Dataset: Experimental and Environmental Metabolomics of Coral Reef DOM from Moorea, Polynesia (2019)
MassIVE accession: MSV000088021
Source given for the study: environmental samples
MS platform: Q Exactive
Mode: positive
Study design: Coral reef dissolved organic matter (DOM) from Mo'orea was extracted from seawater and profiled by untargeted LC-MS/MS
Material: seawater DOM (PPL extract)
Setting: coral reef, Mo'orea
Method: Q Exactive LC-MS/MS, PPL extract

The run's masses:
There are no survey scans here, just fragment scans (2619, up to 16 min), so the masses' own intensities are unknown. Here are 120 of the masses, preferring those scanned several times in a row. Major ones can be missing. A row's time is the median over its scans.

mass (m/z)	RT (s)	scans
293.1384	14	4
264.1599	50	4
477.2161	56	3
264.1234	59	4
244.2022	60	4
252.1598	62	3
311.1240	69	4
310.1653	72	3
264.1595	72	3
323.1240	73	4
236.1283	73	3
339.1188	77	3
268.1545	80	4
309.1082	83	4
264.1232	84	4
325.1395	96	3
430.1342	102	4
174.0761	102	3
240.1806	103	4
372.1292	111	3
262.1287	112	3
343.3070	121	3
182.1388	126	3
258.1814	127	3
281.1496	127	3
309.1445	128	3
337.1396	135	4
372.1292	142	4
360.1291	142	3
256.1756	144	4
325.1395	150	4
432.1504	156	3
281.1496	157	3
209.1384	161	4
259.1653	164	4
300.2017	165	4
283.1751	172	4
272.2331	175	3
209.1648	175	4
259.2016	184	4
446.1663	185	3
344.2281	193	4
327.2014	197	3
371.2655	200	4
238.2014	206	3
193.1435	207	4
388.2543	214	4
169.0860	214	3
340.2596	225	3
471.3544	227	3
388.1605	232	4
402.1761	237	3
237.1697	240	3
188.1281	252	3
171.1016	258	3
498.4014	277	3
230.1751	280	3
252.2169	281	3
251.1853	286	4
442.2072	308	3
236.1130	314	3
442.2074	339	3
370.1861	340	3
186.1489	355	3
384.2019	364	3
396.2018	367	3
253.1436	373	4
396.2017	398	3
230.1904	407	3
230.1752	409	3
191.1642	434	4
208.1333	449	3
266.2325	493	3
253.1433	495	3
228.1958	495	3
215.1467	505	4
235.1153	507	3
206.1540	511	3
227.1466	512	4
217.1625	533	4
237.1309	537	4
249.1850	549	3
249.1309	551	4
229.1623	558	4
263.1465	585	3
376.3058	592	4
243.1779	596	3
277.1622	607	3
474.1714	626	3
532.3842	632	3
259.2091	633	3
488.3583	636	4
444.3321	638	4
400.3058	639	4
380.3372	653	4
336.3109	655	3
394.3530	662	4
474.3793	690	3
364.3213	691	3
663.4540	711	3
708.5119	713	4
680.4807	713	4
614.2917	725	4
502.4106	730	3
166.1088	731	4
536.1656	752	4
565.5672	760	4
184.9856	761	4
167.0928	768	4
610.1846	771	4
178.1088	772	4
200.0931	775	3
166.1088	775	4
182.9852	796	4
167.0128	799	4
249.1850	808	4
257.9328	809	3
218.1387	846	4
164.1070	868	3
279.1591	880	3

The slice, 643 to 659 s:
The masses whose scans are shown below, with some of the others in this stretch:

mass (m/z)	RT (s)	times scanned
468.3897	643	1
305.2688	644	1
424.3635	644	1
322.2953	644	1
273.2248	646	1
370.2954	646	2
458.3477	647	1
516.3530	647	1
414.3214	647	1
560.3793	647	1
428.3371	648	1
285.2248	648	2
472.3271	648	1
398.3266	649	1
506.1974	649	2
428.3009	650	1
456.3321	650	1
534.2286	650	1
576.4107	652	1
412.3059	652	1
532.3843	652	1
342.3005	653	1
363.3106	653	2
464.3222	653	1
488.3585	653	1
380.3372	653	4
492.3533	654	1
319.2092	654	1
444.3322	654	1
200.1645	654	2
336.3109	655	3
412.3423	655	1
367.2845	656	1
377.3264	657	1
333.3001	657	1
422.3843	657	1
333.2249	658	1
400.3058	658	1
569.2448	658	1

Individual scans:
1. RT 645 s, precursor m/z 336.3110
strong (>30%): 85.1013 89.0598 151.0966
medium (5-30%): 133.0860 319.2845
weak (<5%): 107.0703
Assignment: [M+NH4]+ of C18H38O4; probably Triethylene Glycol Monododecyl Ether, CCCCCCCCCCCCOCCOCCOCCO or a near isomer. Estimated probability 0.72. Likely class: Organooxygen compounds.
Fragment ions:
- m/z 319.2845 C18H39O4+ (loss of NH3)
- m/z 151.0966 C6H15O4+
- m/z 107.0703 C4H11O3+
- m/z 85.1013 C6H13+

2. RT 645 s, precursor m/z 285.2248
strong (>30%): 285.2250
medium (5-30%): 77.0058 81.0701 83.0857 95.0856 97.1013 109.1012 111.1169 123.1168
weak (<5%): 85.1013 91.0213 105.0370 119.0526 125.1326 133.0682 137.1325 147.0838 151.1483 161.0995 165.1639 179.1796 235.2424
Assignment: C17H33OS+; most likely C17H32OS as [M+H]+. No structure assigned. Estimated probability 0.91.
Fragment ions:
- m/z 285.2250 C17H33OS+ precursor
- m/z 235.2424 C17H31+ (loss of H2OS)
- m/z 179.1796 C13H23+
- m/z 165.1639 C12H21+
- m/z 161.0995 C8H17OS+
- m/z 151.1483 C11H19+
- m/z 147.0838 C7H15OS+
- m/z 137.1325 C10H17+
- m/z 133.0682 C6H13OS+
- m/z 125.1326 C9H17+
- m/z 123.1168 C9H15+
- m/z 119.0526 C5H11OS+
- m/z 111.1169 C8H15+
- m/z 109.1012 C8H13+
- m/z 105.0370 C4H9OS+
- m/z 97.1013 C7H13+
- m/z 95.0856 C7H11+
- m/z 91.0213 C3H7OS+
- m/z 85.1013 C6H13+
- m/z 83.0857 C6H11+
- m/z 81.0701 C6H9+
- m/z 77.0058 C2H5OS+

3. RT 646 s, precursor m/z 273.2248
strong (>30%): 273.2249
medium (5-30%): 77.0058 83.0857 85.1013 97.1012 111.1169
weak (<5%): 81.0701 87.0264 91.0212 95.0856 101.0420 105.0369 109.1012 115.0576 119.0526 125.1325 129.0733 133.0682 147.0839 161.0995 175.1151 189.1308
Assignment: C16H33OS+; most likely C16H32OS as [M+H]+. No structure assigned. Estimated probability 0.90.
Fragment ions:
- m/z 273.2249 C16H33OS+ precursor
- m/z 189.1308 C10H21OS+ (loss of C6H12)
- m/z 175.1151 C9H19OS+ (loss of C7H14)
- m/z 161.0995 C8H17OS+
- m/z 147.0839 C7H15OS+
- m/z 133.0682 C6H13OS+
- m/z 129.0733 C7H13S+
- m/z 125.1325 C9H17+
- m/z 119.0526 C5H11OS+
- m/z 115.0576 C6H11S+
- m/z 111.1169 C8H15+
- m/z 109.1012 C8H13+
- m/z 105.0369 C4H9OS+
- m/z 101.0420 C5H9S+
- m/z 97.1012 C7H13+
- m/z 95.0856 C7H11+
- m/z 91.0212 C3H7OS+
- m/z 87.0264 C4H7S+
- m/z 85.1013 C6H13+
- m/z 83.0857 C6H11+
- m/z 81.0701 C6H9+
- m/z 77.0058 C2H5OS+

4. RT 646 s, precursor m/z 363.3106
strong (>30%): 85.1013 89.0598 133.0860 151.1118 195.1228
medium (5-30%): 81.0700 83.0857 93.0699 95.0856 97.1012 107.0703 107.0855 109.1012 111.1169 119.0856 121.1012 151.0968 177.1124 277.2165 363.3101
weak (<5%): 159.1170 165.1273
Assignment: [M+H]+ of C20H42O5; a weak lead is 3,6,9,12-Tetraoxatetracosan-1-ol, CCCCCCCCCCCCOCCOCCOCCOCCO or something close to it. Estimated probability 0.57. Likely class: Organooxygen compounds.
Ranked candidates for C20H42O5 [M+H]+:
- 3,6,9,12-Tetraoxatetracosan-1-ol, CCCCCCCCCCCCOCCOCCOCCOCCO 0.30
- 2-[2-[2-[2-(3-methylundecoxy)ethoxy]ethoxy]ethoxy]ethanol, CCCCCCCCC(C)CCOCCOCCOCCOCCO 0.03
- other 0.67
Fragment ions:
- m/z 363.3101 C20H43O5+ precursor
- m/z 195.1228 C8H19O5+
- m/z 165.1273 C11H17O+
- m/z 159.1170 C12H15+
- m/z 151.1118 C10H15O+
- m/z 151.0968 C6H15O4+
- m/z 121.1012 C9H13+
- m/z 119.0856 C9H11+
- m/z 111.1169 C8H15+
- m/z 109.1012 C8H13+
- m/z 107.0855 C8H11+
- m/z 107.0703 C4H11O3+
- m/z 97.1012 C7H13+
- m/z 95.0856 C7H11+
- m/z 93.0699 C7H9+
- m/z 85.1013 C6H13+
- m/z 83.0857 C6H11+
- m/z 81.0700 C6H9+

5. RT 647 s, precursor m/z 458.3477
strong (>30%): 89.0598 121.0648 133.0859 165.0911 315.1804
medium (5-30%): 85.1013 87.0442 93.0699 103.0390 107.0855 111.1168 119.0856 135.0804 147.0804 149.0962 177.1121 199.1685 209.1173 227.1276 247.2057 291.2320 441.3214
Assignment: Composition C25H48NO6+; not identified further. Estimated probability 1.00. Likely class: Benzene and substituted derivatives.
Fragment ions:
- m/z 441.3214 C25H45O6+ (loss of NH3)
- m/z 315.1804 C16H27O6+
- m/z 247.2057 C17H27O+
- m/z 227.1276 C12H19O4+
- m/z 209.1173 C12H17O3+
- m/z 199.1685 C12H23O2+
- m/z 165.0911 C10H13O2+
- m/z 149.0962 C10H13O+
- m/z 147.0804 C10H11O+
- m/z 135.0804 C9H11O+
- m/z 121.0648 C8H9O+
- m/z 119.0856 C9H11+
- m/z 111.1168 C8H15+
- m/z 107.0855 C8H11+
- m/z 103.0390 C4H7O3+
- m/z 93.0699 C7H9+
- m/z 87.0442 C4H7O2+
- m/z 85.1013 C6H13+

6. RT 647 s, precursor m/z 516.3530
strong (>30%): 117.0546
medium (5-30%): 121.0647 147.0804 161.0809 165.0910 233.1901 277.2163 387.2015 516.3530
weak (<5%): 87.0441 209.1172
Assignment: C27H50NO8+; most likely C27H46O8 as [M+NH4]+. No structure assigned. Estimated probability 1.00. Likely class: Benzene and substituted derivatives.
Ranked candidates for C27H46O8 [M+NH4]+:
- COC(=O)COCCOCCOCCOCCOCCOc1ccc(C(C)(C)CC(C)(C)C)cc1 (in silico) 0.23
- other 0.77
Fragment ions:
- m/z 516.3530 C27H50NO8+ precursor
- m/z 387.2015 C19H31O8+
- m/z 277.2163 C18H29O2+
- m/z 233.1901 C16H25O+
- m/z 209.1172 C12H17O3+
- m/z 165.0910 C10H13O2+
- m/z 161.0809 C7H13O4+
- m/z 147.0804 C10H11O+
- m/z 121.0647 C8H9O+
- m/z 117.0546 C5H9O3+
- m/z 87.0441 C4H7O2+

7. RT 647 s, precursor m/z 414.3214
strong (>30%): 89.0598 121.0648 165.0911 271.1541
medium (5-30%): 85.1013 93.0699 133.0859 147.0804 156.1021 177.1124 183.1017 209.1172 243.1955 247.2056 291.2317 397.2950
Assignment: Composition C23H44NO5+; not identified further. Estimated probability 1.00.
Fragment ions:
- m/z 397.2950 C23H41O5+ (loss of NH3)
- m/z 271.1541 C14H23O5+
- m/z 243.1955 C14H27O3+
- m/z 209.1172 C12H17O3+
- m/z 183.1017 C10H15O3+
- m/z 165.0911 C10H13O2+
- m/z 156.1021 C8H14NO2+
- m/z 147.0804 C10H11O+
- m/z 121.0648 C8H9O+
- m/z 93.0699 C7H9+
- m/z 85.1013 C6H13+

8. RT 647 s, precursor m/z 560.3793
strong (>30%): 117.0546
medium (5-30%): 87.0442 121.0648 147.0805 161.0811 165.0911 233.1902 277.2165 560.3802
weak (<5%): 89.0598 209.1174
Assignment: C29H54NO9+; most likely C29H50O9 as [M+NH4]+. No structure assigned. Estimated probability 0.99.
Ranked candidates for C29H50O9 [M+NH4]+:
- COC(=O)COCCOCCOCCOCCOCCOCCOc1ccc(C(C)(C)CC(C)(C)C)cc1 (in silico) 0.22
- CCCCCCCCc1ccc(OCCOCCOCCOCCOCCOCCOCC(=O)OC)cc1 0.04
- other 0.74
Fragment ions:
- m/z 560.3802 C29H54NO9+ precursor
- m/z 277.2165 C18H29O2+
- m/z 233.1902 C16H25O+
- m/z 209.1174 C12H17O3+
- m/z 165.0911 C10H13O2+
- m/z 161.0811 C7H13O4+
- m/z 147.0805 C10H11O+
- m/z 121.0648 C8H9O+
- m/z 117.0546 C5H9O3+
- m/z 89.0598 C4H9O2+
- m/z 87.0442 C4H7O2+

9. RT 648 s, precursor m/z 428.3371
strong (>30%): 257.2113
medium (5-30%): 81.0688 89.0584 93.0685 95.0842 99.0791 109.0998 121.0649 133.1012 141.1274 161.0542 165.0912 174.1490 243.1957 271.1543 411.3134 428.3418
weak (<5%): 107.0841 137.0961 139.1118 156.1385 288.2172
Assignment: Ion formula probably C24H46NO5+. Estimated probability 0.82.
Fragment ions:
- m/z 428.3418 C24H46NO5+ precursor
- m/z 288.2172 C15H30NO4+
- m/z 271.1543 C14H23O5+
- m/z 257.2113 C15H29O3+
- m/z 243.1957 C14H27O3+
- m/z 174.1490 C9H20NO2+
- m/z 165.0912 C10H13O2+
- m/z 156.1385 C9H18NO+
- m/z 141.1274 C9H17O+
- m/z 139.1118 C9H15O+
- m/z 137.0961 C9H13O+
- m/z 133.1012 C10H13+
- m/z 121.0649 C8H9O+

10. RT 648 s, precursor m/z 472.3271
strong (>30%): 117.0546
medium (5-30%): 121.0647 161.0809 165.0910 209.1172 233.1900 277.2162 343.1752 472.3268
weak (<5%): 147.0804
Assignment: C25H46NO7+; most likely C25H42O7 as [M+NH4]+. No structure assigned. Estimated probability 0.99. Likely class: Benzene and substituted derivatives.
Ranked candidates for C25H42O7 [M+NH4]+:
- COC(=O)COCCOCCOCCOCCOc1ccc(C(C)(C)CC(C)(C)C)cc1 (in silico) 0.21
- CCCCCCCCc1ccc(OCCOCCOCCOCCOCC(=O)OC)cc1 0.04
- other 0.75
Fragment ions:
- m/z 472.3268 C25H46NO7+ precursor
- m/z 343.1752 C17H27O7+
- m/z 277.2162 C18H29O2+
- m/z 233.1900 C16H25O+
- m/z 209.1172 C12H17O3+
- m/z 165.0910 C10H13O2+
- m/z 161.0809 C7H13O4+
- m/z 147.0804 C10H11O+
- m/z 121.0647 C8H9O+
- m/z 117.0546 C5H9O3+

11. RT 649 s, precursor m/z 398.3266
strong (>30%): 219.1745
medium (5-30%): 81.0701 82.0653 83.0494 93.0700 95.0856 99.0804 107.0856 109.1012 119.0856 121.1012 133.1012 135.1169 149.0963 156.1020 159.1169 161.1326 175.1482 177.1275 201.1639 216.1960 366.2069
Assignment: Ion formula probably C23H44NO4+.

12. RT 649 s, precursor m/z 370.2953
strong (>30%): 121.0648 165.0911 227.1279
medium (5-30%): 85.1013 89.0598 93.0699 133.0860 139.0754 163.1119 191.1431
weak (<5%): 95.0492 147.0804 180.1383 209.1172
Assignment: C21H40NO4+; most likely C21H36O4 as [M+NH4]+. No structure assigned. Estimated probability 0.98. Likely class: Phenol ethers.
Ranked candidates for C21H36O4 [M+NH4]+:
- CCCCCCC(C)(C)c1ccc(OCCOCCOCCO)cc1 0.29
- other 0.71
Fragment ions:
- m/z 227.1279 C12H19O4+
- m/z 191.1431 C13H19O+
- m/z 180.1383 C11H18NO+
- m/z 165.0911 C10H13O2+
- m/z 163.1119 C11H15O+
- m/z 147.0804 C10H11O+
- m/z 139.0754 C8H11O2+
- m/z 121.0648 C8H9O+
- m/z 95.0492 C6H7O+
- m/z 93.0699 C7H9+
- m/z 85.1013 C6H13+

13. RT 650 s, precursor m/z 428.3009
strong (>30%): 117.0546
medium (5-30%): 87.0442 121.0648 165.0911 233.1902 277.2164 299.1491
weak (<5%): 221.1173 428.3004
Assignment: Composition C23H42NO6+; not identified further. Estimated probability 1.00. Likely class: Benzene and substituted derivatives.
Fragment ions:
- m/z 428.3004 C23H42NO6+ precursor
- m/z 299.1491 C15H23O6+
- m/z 277.2164 C18H29O2+
- m/z 233.1902 C16H25O+
- m/z 221.1173 C13H17O3+
- m/z 165.0911 C10H13O2+
- m/z 121.0648 C8H9O+
- m/z 117.0546 C5H9O3+
- m/z 87.0442 C4H7O2+

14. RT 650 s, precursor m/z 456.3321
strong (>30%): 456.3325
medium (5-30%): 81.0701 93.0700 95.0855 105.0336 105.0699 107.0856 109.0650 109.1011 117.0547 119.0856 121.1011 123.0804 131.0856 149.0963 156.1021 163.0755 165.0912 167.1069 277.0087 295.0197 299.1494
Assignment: Ion formula probably C25H46NO6+. Estimated probability 0.57.
Fragment ions:
- m/z 456.3325 C25H46NO6+ precursor
- m/z 299.1494 C15H23O6+
- m/z 167.1069 C10H15O2+
- m/z 165.0912 C10H13O2+
- m/z 163.0755 C10H11O2+
- m/z 156.1021 C8H14NO2+
- m/z 149.0963 C10H13O+
- m/z 131.0856 C10H11+
- m/z 123.0804 C8H11O+
- m/z 121.1011 C9H13+
- m/z 119.0856 C9H11+
- m/z 117.0547 C5H9O3+
- m/z 109.1011 C8H13+
- m/z 109.0650 C7H9O+
- m/z 107.0856 C8H11+
- m/z 105.0699 C8H9+
- m/z 105.0336 C7H5O+
- m/z 95.0855 C7H11+
- m/z 93.0700 C7H9+
- m/z 81.0701 C6H9+

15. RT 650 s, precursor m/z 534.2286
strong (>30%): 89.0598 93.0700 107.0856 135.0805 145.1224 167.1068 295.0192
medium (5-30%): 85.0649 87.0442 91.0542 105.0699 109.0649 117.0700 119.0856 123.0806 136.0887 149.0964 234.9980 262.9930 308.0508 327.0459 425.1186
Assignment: Small ions: 167.1068 C10H15O2+, 149.0964 C10H13O+, 145.1224 C8H17O2+, 135.0805 C9H11O+, 123.0806 C8H11O+, 119.0856 C9H11+, 117.0700 C9H9+, 109.0649 C7H9O+, 107.0856 C8H11+, 105.0699 C8H9+, 93.0700 C7H9+, 91.0542 C7H7+, 89.0598 C4H9O2+, 87.0442 C4H7O2+, 85.0649 C5H9O+. No confident formula. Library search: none.

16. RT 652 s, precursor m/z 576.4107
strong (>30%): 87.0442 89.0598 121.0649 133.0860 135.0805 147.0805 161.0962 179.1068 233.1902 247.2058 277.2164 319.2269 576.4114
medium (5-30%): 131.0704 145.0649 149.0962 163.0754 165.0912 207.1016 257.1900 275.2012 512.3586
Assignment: Composition C30H58NO9+; not identified further. Estimated probability 0.91. Likely class: Phenol ethers.
Fragment ions:
- m/z 576.4114 C30H58NO9+ precursor
- m/z 512.3586 C28H50NO7+
- m/z 277.2164 C18H29O2+
- m/z 275.2012 C18H27O2+
- m/z 257.1900 C18H25O+
- m/z 247.2058 C17H27O+
- m/z 233.1902 C16H25O+
- m/z 207.1016 C12H15O3+
- m/z 179.1068 C11H15O2+
- m/z 165.0912 C10H13O2+
- m/z 163.0754 C10H11O2+
- m/z 161.0962 C11H13O+
- m/z 149.0962 C10H13O+
- m/z 147.0805 C10H11O+
- m/z 145.0649 C10H9O+
- m/z 135.0805 C9H11O+
- m/z 133.0860 C6H13O3+
- m/z 131.0704 C6H11O3+
- m/z 121.0649 C8H9O+
- m/z 89.0598 C4H9O2+
- m/z 87.0442 C4H7O2+

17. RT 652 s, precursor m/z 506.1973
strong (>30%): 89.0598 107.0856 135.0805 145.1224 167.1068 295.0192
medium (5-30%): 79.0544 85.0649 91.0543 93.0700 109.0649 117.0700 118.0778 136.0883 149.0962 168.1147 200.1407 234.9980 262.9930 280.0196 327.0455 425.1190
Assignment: Small ions: 167.1068 C10H15O2+, 149.0962 C10H13O+, 145.1224 C8H17O2+, 135.0805 C9H11O+, 117.0700 C9H9+, 109.0649 C7H9O+, 107.0856 C8H11+, 93.0700 C7H9+, 91.0543 C7H7+, 89.0598 C4H9O2+, 85.0649 C5H9O+, 79.0544 C6H7+. No confident formula. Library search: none.

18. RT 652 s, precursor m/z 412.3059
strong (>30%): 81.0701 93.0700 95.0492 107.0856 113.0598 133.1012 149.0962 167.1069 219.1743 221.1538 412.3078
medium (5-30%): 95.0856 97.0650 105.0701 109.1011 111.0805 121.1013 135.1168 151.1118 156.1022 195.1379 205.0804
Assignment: Ion formula probably C23H42NO5+. Estimated probability 0.82.
Fragment ions:
- m/z 412.3078 C23H42NO5+ precursor
- m/z 221.1538 C14H21O2+
- m/z 219.1743 C15H23O+
- m/z 195.1379 C12H19O2+
- m/z 167.1069 C10H15O2+
- m/z 156.1022 C8H14NO2+
- m/z 151.1118 C10H15O+
- m/z 149.0962 C10H13O+
- m/z 135.1168 C10H15+
- m/z 133.1012 C10H13+
- m/z 121.1013 C9H13+
- m/z 113.0598 C6H9O2+
- m/z 111.0805 C7H11O+
- m/z 109.1011 C8H13+
- m/z 107.0856 C8H11+
- m/z 105.0701 C8H9+
- m/z 97.0650 C6H9O+
- m/z 95.0856 C7H11+
- m/z 95.0492 C6H7O+
- m/z 93.0700 C7H9+
- m/z 81.0701 C6H9+

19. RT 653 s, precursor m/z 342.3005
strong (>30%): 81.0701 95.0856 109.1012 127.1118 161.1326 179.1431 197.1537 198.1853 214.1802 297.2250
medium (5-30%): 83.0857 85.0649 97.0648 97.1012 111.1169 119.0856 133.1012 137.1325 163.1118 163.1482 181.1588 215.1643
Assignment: Composition C20H40NO3+; not identified further. Estimated probability 0.91.
Fragment ions:
- m/z 215.1643 C12H23O3+
- m/z 214.1802 C12H24NO2+
- m/z 198.1853 C12H24NO+
- m/z 197.1537 C12H21O2+
- m/z 181.1588 C12H21O+
- m/z 179.1431 C12H19O+
- m/z 163.1482 C12H19+
- m/z 163.1118 C11H15O+
- m/z 161.1326 C12H17+
- m/z 137.1325 C10H17+
- m/z 133.1012 C10H13+
- m/z 127.1118 C8H15O+
- m/z 119.0856 C9H11+
- m/z 111.1169 C8H15+
- m/z 109.1012 C8H13+
- m/z 97.1012 C7H13+
- m/z 97.0648 C6H9O+
- m/z 95.0856 C7H11+
- m/z 85.0649 C5H9O+
- m/z 83.0857 C6H11+
- m/z 81.0701 C6H9+

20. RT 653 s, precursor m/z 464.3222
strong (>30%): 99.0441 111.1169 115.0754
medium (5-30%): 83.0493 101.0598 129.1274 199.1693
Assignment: Ion formula probably C23H46NO8+. Estimated probability 0.80.
Fragment ions:
- m/z 199.1693 C12H23O2+
- m/z 129.1274 C8H17O+
- m/z 115.0754 C6H11O2+
- m/z 111.1169 C8H15+
- m/z 101.0598 C5H9O2+
- m/z 99.0441 C5H7O2+
- m/z 83.0493 C5H7O+

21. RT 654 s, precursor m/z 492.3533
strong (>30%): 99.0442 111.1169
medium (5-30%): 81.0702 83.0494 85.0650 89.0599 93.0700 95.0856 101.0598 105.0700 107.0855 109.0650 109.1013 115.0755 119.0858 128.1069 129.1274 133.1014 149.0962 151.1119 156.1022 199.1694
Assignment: Ion formula probably C25H50NO8+. Estimated probability 0.73.
Fragment ions:
- m/z 199.1694 C12H23O2+
- m/z 156.1022 C8H14NO2+
- m/z 151.1119 C10H15O+
- m/z 149.0962 C10H13O+
- m/z 133.1014 C10H13+
- m/z 129.1274 C8H17O+
- m/z 119.0858 C9H11+
- m/z 115.0755 C6H11O2+
- m/z 111.1169 C8H15+
- m/z 109.1013 C8H13+
- m/z 109.0650 C7H9O+
- m/z 107.0855 C8H11+
- m/z 105.0700 C8H9+
- m/z 101.0598 C5H9O2+
- m/z 99.0442 C5H7O2+
- m/z 95.0856 C7H11+
- m/z 93.0700 C7H9+
- m/z 89.0599 C4H9O2+
- m/z 85.0650 C5H9O+
- m/z 83.0494 C5H7O+
- m/z 81.0702 C6H9+

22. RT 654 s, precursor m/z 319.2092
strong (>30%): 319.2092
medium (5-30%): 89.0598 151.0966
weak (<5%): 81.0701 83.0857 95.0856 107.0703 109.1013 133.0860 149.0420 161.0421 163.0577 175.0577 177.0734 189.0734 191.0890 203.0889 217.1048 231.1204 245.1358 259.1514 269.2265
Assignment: Small ions: 151.0966 C6H15O4+, 109.1013 C8H13+, 107.0703 C4H11O3+, 95.0856 C7H11+, 89.0598 C4H9O2+, 83.0857 C6H11+, 81.0701 C6H9+. No confident formula. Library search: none.

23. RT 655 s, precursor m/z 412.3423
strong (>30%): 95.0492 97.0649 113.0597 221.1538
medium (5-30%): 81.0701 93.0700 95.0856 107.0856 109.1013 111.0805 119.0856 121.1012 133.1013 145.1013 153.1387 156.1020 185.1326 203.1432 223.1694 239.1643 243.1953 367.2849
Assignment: Composition C24H46NO4+; not identified further. Estimated probability 0.92.
Fragment ions:
- m/z 367.2849 C22H39O4+ (loss of C2H7N)
- m/z 243.1953 C14H27O3+
- m/z 239.1643 C14H23O3+
- m/z 223.1694 C14H23O2+
- m/z 221.1538 C14H21O2+
- m/z 203.1432 C14H19O+
- m/z 185.1326 C14H17+
- m/z 156.1020 C8H14NO2+
- m/z 145.1013 C11H13+
- m/z 133.1013 C10H13+
- m/z 121.1012 C9H13+
- m/z 119.0856 C9H11+
- m/z 113.0597 C6H9O2+
- m/z 111.0805 C7H11O+
- m/z 109.1013 C8H13+
- m/z 107.0856 C8H11+
- m/z 97.0649 C6H9O+
- m/z 95.0856 C7H11+
- m/z 95.0492 C6H7O+
- m/z 93.0700 C7H9+
- m/z 81.0701 C6H9+

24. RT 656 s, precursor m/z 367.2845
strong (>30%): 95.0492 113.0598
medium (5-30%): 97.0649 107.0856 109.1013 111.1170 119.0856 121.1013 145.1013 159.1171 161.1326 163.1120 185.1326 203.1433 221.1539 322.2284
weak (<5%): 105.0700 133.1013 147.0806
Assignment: Composition C22H39O4+; not identified further. Estimated probability 0.95.
Fragment ions:
- m/z 221.1539 C14H21O2+
- m/z 185.1326 C14H17+
- m/z 163.1120 C11H15O+
- m/z 161.1326 C12H17+
- m/z 159.1171 C12H15+
- m/z 147.0806 C10H11O+
- m/z 145.1013 C11H13+
- m/z 133.1013 C10H13+
- m/z 121.1013 C9H13+
- m/z 119.0856 C9H11+
- m/z 113.0598 C6H9O2+
- m/z 111.1170 C8H15+
- m/z 109.1013 C8H13+
- m/z 107.0856 C8H11+
- m/z 105.0700 C8H9+
- m/z 97.0649 C6H9O+
- m/z 95.0492 C6H7O+

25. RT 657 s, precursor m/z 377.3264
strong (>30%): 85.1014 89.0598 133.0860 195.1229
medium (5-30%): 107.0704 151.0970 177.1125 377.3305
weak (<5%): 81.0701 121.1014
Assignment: Composition C21H45O5+; not identified further. Estimated probability 1.00.
Fragment ions:
- m/z 377.3305 C21H45O5+ precursor
- m/z 195.1229 C8H19O5+
- m/z 151.0970 C6H15O4+
- m/z 121.1014 C9H13+
- m/z 107.0704 C4H11O3+
- m/z 85.1014 C6H13+
- m/z 81.0701 C6H9+

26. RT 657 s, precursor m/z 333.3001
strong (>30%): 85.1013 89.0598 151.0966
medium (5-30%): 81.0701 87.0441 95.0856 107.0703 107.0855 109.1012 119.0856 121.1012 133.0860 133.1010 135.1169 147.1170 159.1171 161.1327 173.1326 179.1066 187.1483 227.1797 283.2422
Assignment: Composition C19H41O4+; not identified further. Estimated probability 1.00. Likely class: Organooxygen compounds. May be an in-source fragment.
Fragment ions:
- m/z 161.1327 C12H17+
- m/z 151.0966 C6H15O4+
- m/z 147.1170 C11H15+
- m/z 135.1169 C10H15+
- m/z 133.1010 C10H13+
- m/z 121.1012 C9H13+
- m/z 119.0856 C9H11+
- m/z 109.1012 C8H13+
- m/z 107.0855 C8H11+
- m/z 107.0703 C4H11O3+
- m/z 95.0856 C7H11+
- m/z 87.0441 C4H7O2+
- m/z 85.1013 C6H13+
- m/z 81.0701 C6H9+

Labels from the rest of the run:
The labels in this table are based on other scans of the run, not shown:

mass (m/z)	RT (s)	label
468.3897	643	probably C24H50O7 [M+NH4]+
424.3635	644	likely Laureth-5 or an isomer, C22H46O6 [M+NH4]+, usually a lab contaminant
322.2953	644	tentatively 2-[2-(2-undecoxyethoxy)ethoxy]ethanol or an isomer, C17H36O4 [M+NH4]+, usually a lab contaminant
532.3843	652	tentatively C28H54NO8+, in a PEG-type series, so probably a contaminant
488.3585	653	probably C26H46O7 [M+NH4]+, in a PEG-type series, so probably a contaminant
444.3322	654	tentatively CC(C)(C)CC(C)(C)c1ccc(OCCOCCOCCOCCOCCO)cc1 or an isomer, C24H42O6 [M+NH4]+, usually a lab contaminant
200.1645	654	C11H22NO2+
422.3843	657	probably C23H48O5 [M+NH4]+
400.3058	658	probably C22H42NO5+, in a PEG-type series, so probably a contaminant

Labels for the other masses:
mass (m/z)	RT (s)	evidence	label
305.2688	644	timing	probably [M+H]+ of the molecule that gives 322.2953 (tentatively 2-[2-(2-undecoxyethoxy)ethoxy]ethanol or an isomer), usually a lab contaminant
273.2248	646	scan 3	probably C16H32OS [M+H]+
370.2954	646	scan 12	probably C21H36O4 [M+NH4]+
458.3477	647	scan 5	C25H48NO6+
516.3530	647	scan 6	probably C27H46O8 [M+NH4]+
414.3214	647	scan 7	C23H44NO5+
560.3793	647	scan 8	probably C29H50O9 [M+NH4]+
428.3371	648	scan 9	tentatively C24H46NO5+, in a PEG-type series, so probably a contaminant
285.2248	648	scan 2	probably C17H32OS [M+H]+
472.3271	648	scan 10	probably C25H42O7 [M+NH4]+
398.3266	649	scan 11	tentatively C23H44NO4+
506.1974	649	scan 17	unlabelled
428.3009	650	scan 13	C23H42NO6+
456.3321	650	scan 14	tentatively C25H46NO6+
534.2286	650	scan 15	unlabelled
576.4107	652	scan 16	C30H58NO9+, in a PEG-type series, so probably a contaminant
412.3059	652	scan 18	tentatively C23H42NO5+
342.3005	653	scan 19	C20H40NO3+
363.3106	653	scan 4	tentatively 3,6,9,12-Tetraoxatetracosan-1-ol or an isomer, C20H42O5 [M+H]+, usually a lab contaminant
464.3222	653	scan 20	tentatively C23H46NO8+
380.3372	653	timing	probably [M+NH4]+ of the molecule that gives 363.3106 (tentatively 3,6,9,12-Tetraoxatetracosan-1-ol or an isomer), usually a lab contaminant
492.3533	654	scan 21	tentatively C25H50NO8+
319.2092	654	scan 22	unlabelled
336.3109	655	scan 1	likely Triethylene Glycol Monododecyl Ether or an isomer, C18H38O4 [M+NH4]+, usually a lab contaminant
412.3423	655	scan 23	C24H46NO4+
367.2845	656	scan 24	C22H39O4+
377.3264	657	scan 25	C21H45O5+
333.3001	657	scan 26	C19H41O4+
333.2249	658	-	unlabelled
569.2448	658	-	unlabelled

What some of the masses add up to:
- At 644 s, 2 masses probably come from one molecule, tentatively 2-[2-(2-undecoxyethoxy)ethoxy]ethanol or an isomer (C17H36O4), usually a lab contaminant: 322.2953 [M+NH4]+ and 305.2688 [M+H]+.
- At 653 s, 2 masses probably come from one molecule, tentatively 3,6,9,12-Tetraoxatetracosan-1-ol or an isomer (C20H42O5), usually a lab contaminant: 363.3106 [M+H]+ and 380.3372 [M+NH4]+.